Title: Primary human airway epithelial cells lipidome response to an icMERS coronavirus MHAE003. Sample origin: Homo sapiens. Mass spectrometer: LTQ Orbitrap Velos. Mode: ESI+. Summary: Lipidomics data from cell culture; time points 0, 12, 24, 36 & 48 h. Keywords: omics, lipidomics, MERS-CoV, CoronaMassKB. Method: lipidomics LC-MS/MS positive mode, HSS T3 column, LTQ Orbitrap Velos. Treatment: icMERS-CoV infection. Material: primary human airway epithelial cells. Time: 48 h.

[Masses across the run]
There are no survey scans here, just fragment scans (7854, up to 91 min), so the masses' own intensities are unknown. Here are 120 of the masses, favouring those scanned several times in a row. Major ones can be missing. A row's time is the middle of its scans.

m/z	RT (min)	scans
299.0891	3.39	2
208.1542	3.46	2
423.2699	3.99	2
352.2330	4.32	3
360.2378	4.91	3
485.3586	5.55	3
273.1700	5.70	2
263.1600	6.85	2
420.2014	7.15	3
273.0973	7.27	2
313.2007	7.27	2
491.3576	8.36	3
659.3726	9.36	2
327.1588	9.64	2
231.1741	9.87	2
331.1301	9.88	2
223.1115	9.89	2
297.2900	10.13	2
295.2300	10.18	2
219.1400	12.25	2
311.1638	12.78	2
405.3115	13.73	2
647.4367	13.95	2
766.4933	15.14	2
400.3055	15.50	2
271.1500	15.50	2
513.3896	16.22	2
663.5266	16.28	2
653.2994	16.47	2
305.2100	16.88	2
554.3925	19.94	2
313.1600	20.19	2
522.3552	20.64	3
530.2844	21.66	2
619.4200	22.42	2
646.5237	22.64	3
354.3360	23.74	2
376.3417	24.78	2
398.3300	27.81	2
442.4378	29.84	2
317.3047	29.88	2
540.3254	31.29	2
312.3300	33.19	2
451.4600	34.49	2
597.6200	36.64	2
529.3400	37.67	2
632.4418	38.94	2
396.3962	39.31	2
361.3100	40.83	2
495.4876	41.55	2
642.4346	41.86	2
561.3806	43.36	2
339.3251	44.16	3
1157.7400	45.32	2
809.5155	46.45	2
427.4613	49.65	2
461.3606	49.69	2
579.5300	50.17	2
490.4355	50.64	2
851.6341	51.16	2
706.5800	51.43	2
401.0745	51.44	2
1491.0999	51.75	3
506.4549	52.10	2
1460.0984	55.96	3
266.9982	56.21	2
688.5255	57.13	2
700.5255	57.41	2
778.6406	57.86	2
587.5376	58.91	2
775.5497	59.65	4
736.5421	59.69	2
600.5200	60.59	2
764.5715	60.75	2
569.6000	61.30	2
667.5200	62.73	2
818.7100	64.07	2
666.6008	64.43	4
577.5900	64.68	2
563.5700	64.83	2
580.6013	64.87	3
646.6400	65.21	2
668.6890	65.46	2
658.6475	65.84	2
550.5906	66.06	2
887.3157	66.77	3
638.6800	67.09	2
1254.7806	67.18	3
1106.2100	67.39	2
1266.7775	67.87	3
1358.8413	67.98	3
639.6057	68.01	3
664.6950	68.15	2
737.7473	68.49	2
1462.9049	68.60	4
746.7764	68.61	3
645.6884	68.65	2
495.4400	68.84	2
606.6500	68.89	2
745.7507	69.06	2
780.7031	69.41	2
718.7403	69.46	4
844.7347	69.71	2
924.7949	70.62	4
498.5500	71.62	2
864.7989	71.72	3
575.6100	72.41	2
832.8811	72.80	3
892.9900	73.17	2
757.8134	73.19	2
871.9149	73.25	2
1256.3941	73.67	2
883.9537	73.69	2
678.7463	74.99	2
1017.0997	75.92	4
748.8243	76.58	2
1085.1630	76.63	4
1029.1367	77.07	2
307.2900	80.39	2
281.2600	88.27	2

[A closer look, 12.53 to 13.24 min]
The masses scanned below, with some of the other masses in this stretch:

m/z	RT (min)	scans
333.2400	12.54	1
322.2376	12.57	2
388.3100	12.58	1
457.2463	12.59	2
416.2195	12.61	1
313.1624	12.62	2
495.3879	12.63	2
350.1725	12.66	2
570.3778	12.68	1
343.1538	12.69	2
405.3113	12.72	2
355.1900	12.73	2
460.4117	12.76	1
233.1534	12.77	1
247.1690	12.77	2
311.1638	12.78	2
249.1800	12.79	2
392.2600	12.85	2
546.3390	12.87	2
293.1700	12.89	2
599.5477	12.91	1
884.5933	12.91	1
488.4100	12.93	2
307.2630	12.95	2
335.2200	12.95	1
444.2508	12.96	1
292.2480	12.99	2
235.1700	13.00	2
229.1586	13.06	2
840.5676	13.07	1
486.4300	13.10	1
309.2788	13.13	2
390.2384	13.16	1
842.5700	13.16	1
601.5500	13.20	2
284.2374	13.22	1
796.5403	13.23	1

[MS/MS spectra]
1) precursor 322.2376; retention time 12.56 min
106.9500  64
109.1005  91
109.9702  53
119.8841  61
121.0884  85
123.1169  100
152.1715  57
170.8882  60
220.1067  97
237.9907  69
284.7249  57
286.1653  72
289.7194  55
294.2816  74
Best ion formula, uncertain: C19H32NO3+.

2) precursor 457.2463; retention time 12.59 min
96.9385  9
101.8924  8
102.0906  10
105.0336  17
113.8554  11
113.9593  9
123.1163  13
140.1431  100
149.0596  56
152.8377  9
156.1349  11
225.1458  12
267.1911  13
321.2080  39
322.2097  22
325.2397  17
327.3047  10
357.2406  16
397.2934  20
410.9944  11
Low-mass fragments fit 140.1431 C9H18N+, 123.1163 C9H15+. No confident formula. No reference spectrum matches.

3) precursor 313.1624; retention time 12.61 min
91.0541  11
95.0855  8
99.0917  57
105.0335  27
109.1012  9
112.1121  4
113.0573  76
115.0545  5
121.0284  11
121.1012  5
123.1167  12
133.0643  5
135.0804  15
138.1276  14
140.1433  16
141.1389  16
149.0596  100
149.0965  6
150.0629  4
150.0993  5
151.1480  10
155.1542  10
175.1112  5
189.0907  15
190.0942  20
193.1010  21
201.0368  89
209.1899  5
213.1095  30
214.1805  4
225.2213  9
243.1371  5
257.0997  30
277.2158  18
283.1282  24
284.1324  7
Best ion formula, uncertain: C14H26NaO6+. A better scan would help confirm this. Confidence 0.80.
Structure candidates for C14H26O6 [M+Na]+, most likely first: CC(C)(C)OC(=O)OCCCCOC(=O)OC(C)(C)C (in silico) 10%; none of these 90%
Annotated peaks: m/z 91.0541 C7H7+; m/z 95.0855 C7H11+; m/z 105.0335 C7H5O+; m/z 109.1012 C8H13+; m/z 113.0573 C4H10NaO2+; m/z 115.0545 C9H7+; m/z 121.0284 C7H5O2+; m/z 121.1012 C9H13+; m/z 123.1167 C9H15+; m/z 133.0643 C9H9O+; m/z 135.0804 C9H11O+; m/z 149.0596 C9H9O2+; m/z 149.0965 C10H13O+; m/z 151.1480 C11H19+; m/z 175.1112 C12H15O+; m/z 189.0907 C12H13O2+; m/z 201.0368 C6H10NaO6+; m/z 213.1095 C9H18NaO4+; m/z 257.0997 C10H18NaO6+ (C4H8 lost)

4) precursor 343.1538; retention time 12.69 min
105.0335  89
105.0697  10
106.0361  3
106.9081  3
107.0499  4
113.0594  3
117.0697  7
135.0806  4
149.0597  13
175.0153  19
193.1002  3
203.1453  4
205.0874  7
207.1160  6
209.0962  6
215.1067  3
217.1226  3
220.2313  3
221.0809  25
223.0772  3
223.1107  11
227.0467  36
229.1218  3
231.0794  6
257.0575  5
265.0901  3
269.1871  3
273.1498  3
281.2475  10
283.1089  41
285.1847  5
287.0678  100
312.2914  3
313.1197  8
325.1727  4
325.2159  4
Best ion formula, uncertain: C20H23O5+.

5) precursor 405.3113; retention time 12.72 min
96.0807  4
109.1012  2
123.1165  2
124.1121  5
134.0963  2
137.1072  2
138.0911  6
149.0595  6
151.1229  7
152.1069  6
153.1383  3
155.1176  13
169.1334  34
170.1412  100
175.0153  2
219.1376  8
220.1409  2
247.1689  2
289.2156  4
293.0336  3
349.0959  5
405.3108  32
Low-mass fragments fit 151.1229 C9H15N2+. Candidate ion formulas, none certain: C24H41N2O3+, score 0.15. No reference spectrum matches.

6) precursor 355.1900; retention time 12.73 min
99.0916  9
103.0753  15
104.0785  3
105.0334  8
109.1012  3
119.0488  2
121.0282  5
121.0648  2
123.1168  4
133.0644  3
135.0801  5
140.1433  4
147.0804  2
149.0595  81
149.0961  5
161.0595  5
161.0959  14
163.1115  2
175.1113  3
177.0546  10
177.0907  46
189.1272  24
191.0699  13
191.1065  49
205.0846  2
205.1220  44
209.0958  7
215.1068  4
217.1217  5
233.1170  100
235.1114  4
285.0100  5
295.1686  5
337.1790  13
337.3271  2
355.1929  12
The ion is C22H27O4+. Confidence 1.00.
Annotated peaks: m/z 103.0753 C5H11O2+; m/z 105.0334 C7H5O+; m/z 121.0282 C7H5O2+; m/z 135.0801 C9H11O+; m/z 149.0595 C9H9O2+; m/z 149.0961 C10H13O+; m/z 161.0595 C10H9O2+; m/z 161.0959 C11H13O+; m/z 177.0546 C10H9O3+; m/z 177.0907 C11H13O2+; m/z 189.1272 C13H17O+; m/z 191.0699 C11H11O3+; m/z 191.1065 C12H15O2+; m/z 205.1220 C13H17O2+; m/z 209.0958 C15H13O+; m/z 217.1217 C14H17O2+; m/z 233.1170 C14H17O3+; m/z 235.1114 C17H15O+; m/z 295.1686 C20H23O2+ (C2H4O2 lost); m/z 337.1790 C22H25O3+ (H2O lost); m/z 355.1929 C22H27O4+ precursor

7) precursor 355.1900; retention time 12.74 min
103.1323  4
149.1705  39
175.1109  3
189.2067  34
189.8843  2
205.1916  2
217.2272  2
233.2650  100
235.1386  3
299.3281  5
The ion is C22H27O4+. A better scan would help confirm this. Much of the strong signal is not assigned to this ion.

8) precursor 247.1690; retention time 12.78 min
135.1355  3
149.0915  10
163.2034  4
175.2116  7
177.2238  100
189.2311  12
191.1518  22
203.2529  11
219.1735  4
The ion is C16H23O2+. A better scan would help confirm this. Much of the strong signal is not assigned to this ion.

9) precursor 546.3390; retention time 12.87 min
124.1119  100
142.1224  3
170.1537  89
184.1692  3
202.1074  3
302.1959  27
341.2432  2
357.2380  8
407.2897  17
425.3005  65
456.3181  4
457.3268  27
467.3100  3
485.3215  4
Low-mass fragments fit 124.1119 C8H14N+. Candidate ion formulas, none certain: C29H49NNaO7+, score 0.10. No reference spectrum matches.

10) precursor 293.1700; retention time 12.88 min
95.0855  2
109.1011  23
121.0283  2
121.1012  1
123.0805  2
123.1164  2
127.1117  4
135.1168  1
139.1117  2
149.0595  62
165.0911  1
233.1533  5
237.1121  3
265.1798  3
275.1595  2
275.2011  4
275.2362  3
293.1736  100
Low-mass fragments fit 109.1011 C8H13+. Candidate ion formulas, none certain: C12H25N2O6+, score 0.45. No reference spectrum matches.

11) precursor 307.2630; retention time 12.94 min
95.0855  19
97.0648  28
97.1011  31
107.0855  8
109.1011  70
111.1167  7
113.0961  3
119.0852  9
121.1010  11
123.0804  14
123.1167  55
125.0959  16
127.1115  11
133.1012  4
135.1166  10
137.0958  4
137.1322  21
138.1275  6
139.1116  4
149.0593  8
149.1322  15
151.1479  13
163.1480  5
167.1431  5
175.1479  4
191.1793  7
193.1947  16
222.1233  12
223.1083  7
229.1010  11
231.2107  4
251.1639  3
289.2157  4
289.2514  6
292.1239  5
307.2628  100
C20H35O2+; most likely C20H34O2 as [M+H]+. No structure assigned. Confidence 0.87.
Annotated peaks: m/z 95.0855 C7H11+; m/z 97.0648 C6H9O+; m/z 97.1011 C7H13+; m/z 107.0855 C8H11+; m/z 109.1011 C8H13+; m/z 111.1167 C8H15+; m/z 113.0961 C7H13O+; m/z 119.0852 C9H11+; m/z 121.1010 C9H13+; m/z 123.0804 C8H11O+; m/z 123.1167 C9H15+; m/z 125.0959 C8H13O+; m/z 127.1115 C8H15O+; m/z 133.1012 C10H13+; m/z 135.1166 C10H15+; m/z 137.0958 C9H13O+; m/z 137.1322 C10H17+; m/z 139.1116 C9H15O+; m/z 149.1322 C11H17+; m/z 151.1479 C11H19+; m/z 163.1480 C12H19+; m/z 167.1431 C11H19O+; m/z 175.1479 C13H19+; m/z 191.1793 C14H23+; m/z 193.1947 C14H25+; m/z 231.2107 C17H27+ (C3H8O2 lost); m/z 289.2514 C20H33O+ (H2O lost); m/z 307.2628 C20H35O2+ precursor

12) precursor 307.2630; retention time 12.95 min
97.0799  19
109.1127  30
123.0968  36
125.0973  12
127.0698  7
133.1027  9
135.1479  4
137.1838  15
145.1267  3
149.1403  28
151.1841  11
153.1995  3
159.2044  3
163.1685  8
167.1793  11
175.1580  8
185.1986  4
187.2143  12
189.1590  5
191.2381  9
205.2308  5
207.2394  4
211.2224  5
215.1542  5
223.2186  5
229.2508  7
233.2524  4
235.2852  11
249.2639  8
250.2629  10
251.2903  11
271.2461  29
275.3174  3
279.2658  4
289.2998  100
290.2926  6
The ion is C20H35O2+. A better scan would help confirm this. Much of the strong signal is not assigned to this ion.

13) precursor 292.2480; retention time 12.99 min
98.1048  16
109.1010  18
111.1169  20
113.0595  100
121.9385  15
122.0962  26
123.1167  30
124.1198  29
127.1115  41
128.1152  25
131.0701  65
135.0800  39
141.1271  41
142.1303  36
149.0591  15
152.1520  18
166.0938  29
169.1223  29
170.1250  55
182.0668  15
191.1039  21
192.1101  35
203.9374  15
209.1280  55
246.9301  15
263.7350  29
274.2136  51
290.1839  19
No confident formula. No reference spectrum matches.

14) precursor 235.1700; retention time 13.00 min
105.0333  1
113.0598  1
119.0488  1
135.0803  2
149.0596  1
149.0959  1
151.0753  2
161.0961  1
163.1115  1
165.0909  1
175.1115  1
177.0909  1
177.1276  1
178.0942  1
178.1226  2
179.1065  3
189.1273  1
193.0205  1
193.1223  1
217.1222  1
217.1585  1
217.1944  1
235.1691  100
C15H23O2+; most likely C15H22O2 as [M+H]+. No structure assigned. Confidence 0.76.
Annotated peaks: m/z 105.0333 C7H5O+; m/z 113.0598 C6H9O2+; m/z 119.0488 C8H7O+; m/z 135.0803 C9H11O+; m/z 149.0596 C9H9O2+ (C6H14 lost); m/z 149.0959 C10H13O+ (C5H10O lost); m/z 151.0753 C9H11O2+ (C6H12 lost); m/z 161.0961 C11H13O+ (C4H10O lost); m/z 163.1115 C11H15O+ (C4H8O lost); m/z 165.0909 C10H13O2+ (C5H10 lost); m/z 175.1115 C12H15O+ (C3H8O lost); m/z 177.0909 C11H13O2+ (C4H10 lost); m/z 177.1276 C12H17O+ (C3H6O lost); m/z 179.1065 C11H15O2+ (C4H8 lost); m/z 189.1273 C13H17O+ (C2H6O lost); m/z 193.1223 C12H17O2+ (C3H6 lost); m/z 217.1585 C15H21O+ (H2O lost); m/z 235.1691 C15H23O2+ precursor

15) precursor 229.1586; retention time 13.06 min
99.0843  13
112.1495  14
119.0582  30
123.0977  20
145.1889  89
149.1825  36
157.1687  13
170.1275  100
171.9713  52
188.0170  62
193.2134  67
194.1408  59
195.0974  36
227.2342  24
The ion is C16H21O+. A better scan would help confirm this. Much of the strong signal is not assigned to this ion.

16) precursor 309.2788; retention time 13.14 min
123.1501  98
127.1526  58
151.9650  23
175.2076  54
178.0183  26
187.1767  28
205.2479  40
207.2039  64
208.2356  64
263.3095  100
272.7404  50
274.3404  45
Best ion formula, uncertain: C20H37O2+. A better scan would help confirm this. Much of the strong signal is not assigned to this ion.

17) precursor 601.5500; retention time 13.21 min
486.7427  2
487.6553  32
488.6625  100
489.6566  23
Likely inorganic or metal-containing ion. A better scan would help confirm this. Confidence 0.78.

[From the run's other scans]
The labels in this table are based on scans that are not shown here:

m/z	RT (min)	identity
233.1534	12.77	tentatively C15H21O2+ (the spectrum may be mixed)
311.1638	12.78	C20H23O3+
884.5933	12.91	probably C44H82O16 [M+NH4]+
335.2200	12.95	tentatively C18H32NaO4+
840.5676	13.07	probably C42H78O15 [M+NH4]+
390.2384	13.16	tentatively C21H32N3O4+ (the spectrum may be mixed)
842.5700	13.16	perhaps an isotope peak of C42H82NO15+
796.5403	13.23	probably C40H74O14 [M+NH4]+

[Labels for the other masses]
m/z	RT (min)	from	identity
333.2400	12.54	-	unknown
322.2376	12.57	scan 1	tentatively C19H32NO3+
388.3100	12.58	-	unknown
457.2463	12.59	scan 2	unknown
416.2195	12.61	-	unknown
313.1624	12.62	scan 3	tentatively C14H26NaO6+
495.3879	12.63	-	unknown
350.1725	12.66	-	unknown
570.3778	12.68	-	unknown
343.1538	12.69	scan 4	tentatively C20H23O5+
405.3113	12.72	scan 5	unknown
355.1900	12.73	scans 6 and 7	C22H27O4+
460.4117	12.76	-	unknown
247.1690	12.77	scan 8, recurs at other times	probably C16H23O2+ (the spectrum may be mixed) (perhaps background, or a peak's tail)
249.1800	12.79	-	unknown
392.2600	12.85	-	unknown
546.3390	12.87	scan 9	unknown
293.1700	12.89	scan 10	unknown
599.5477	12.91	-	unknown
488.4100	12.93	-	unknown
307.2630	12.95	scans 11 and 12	probably C20H34O2 [M+H]+
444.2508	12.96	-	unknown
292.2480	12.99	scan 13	unknown
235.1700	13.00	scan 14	probably C15H22O2 [M+H]+
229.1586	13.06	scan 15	probably C16H21O+ (the spectrum may be mixed)
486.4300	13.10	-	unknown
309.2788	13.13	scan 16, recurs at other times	tentatively C20H37O2+ (the spectrum may be mixed) (perhaps background, or a peak's tail)
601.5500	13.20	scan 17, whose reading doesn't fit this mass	unknown
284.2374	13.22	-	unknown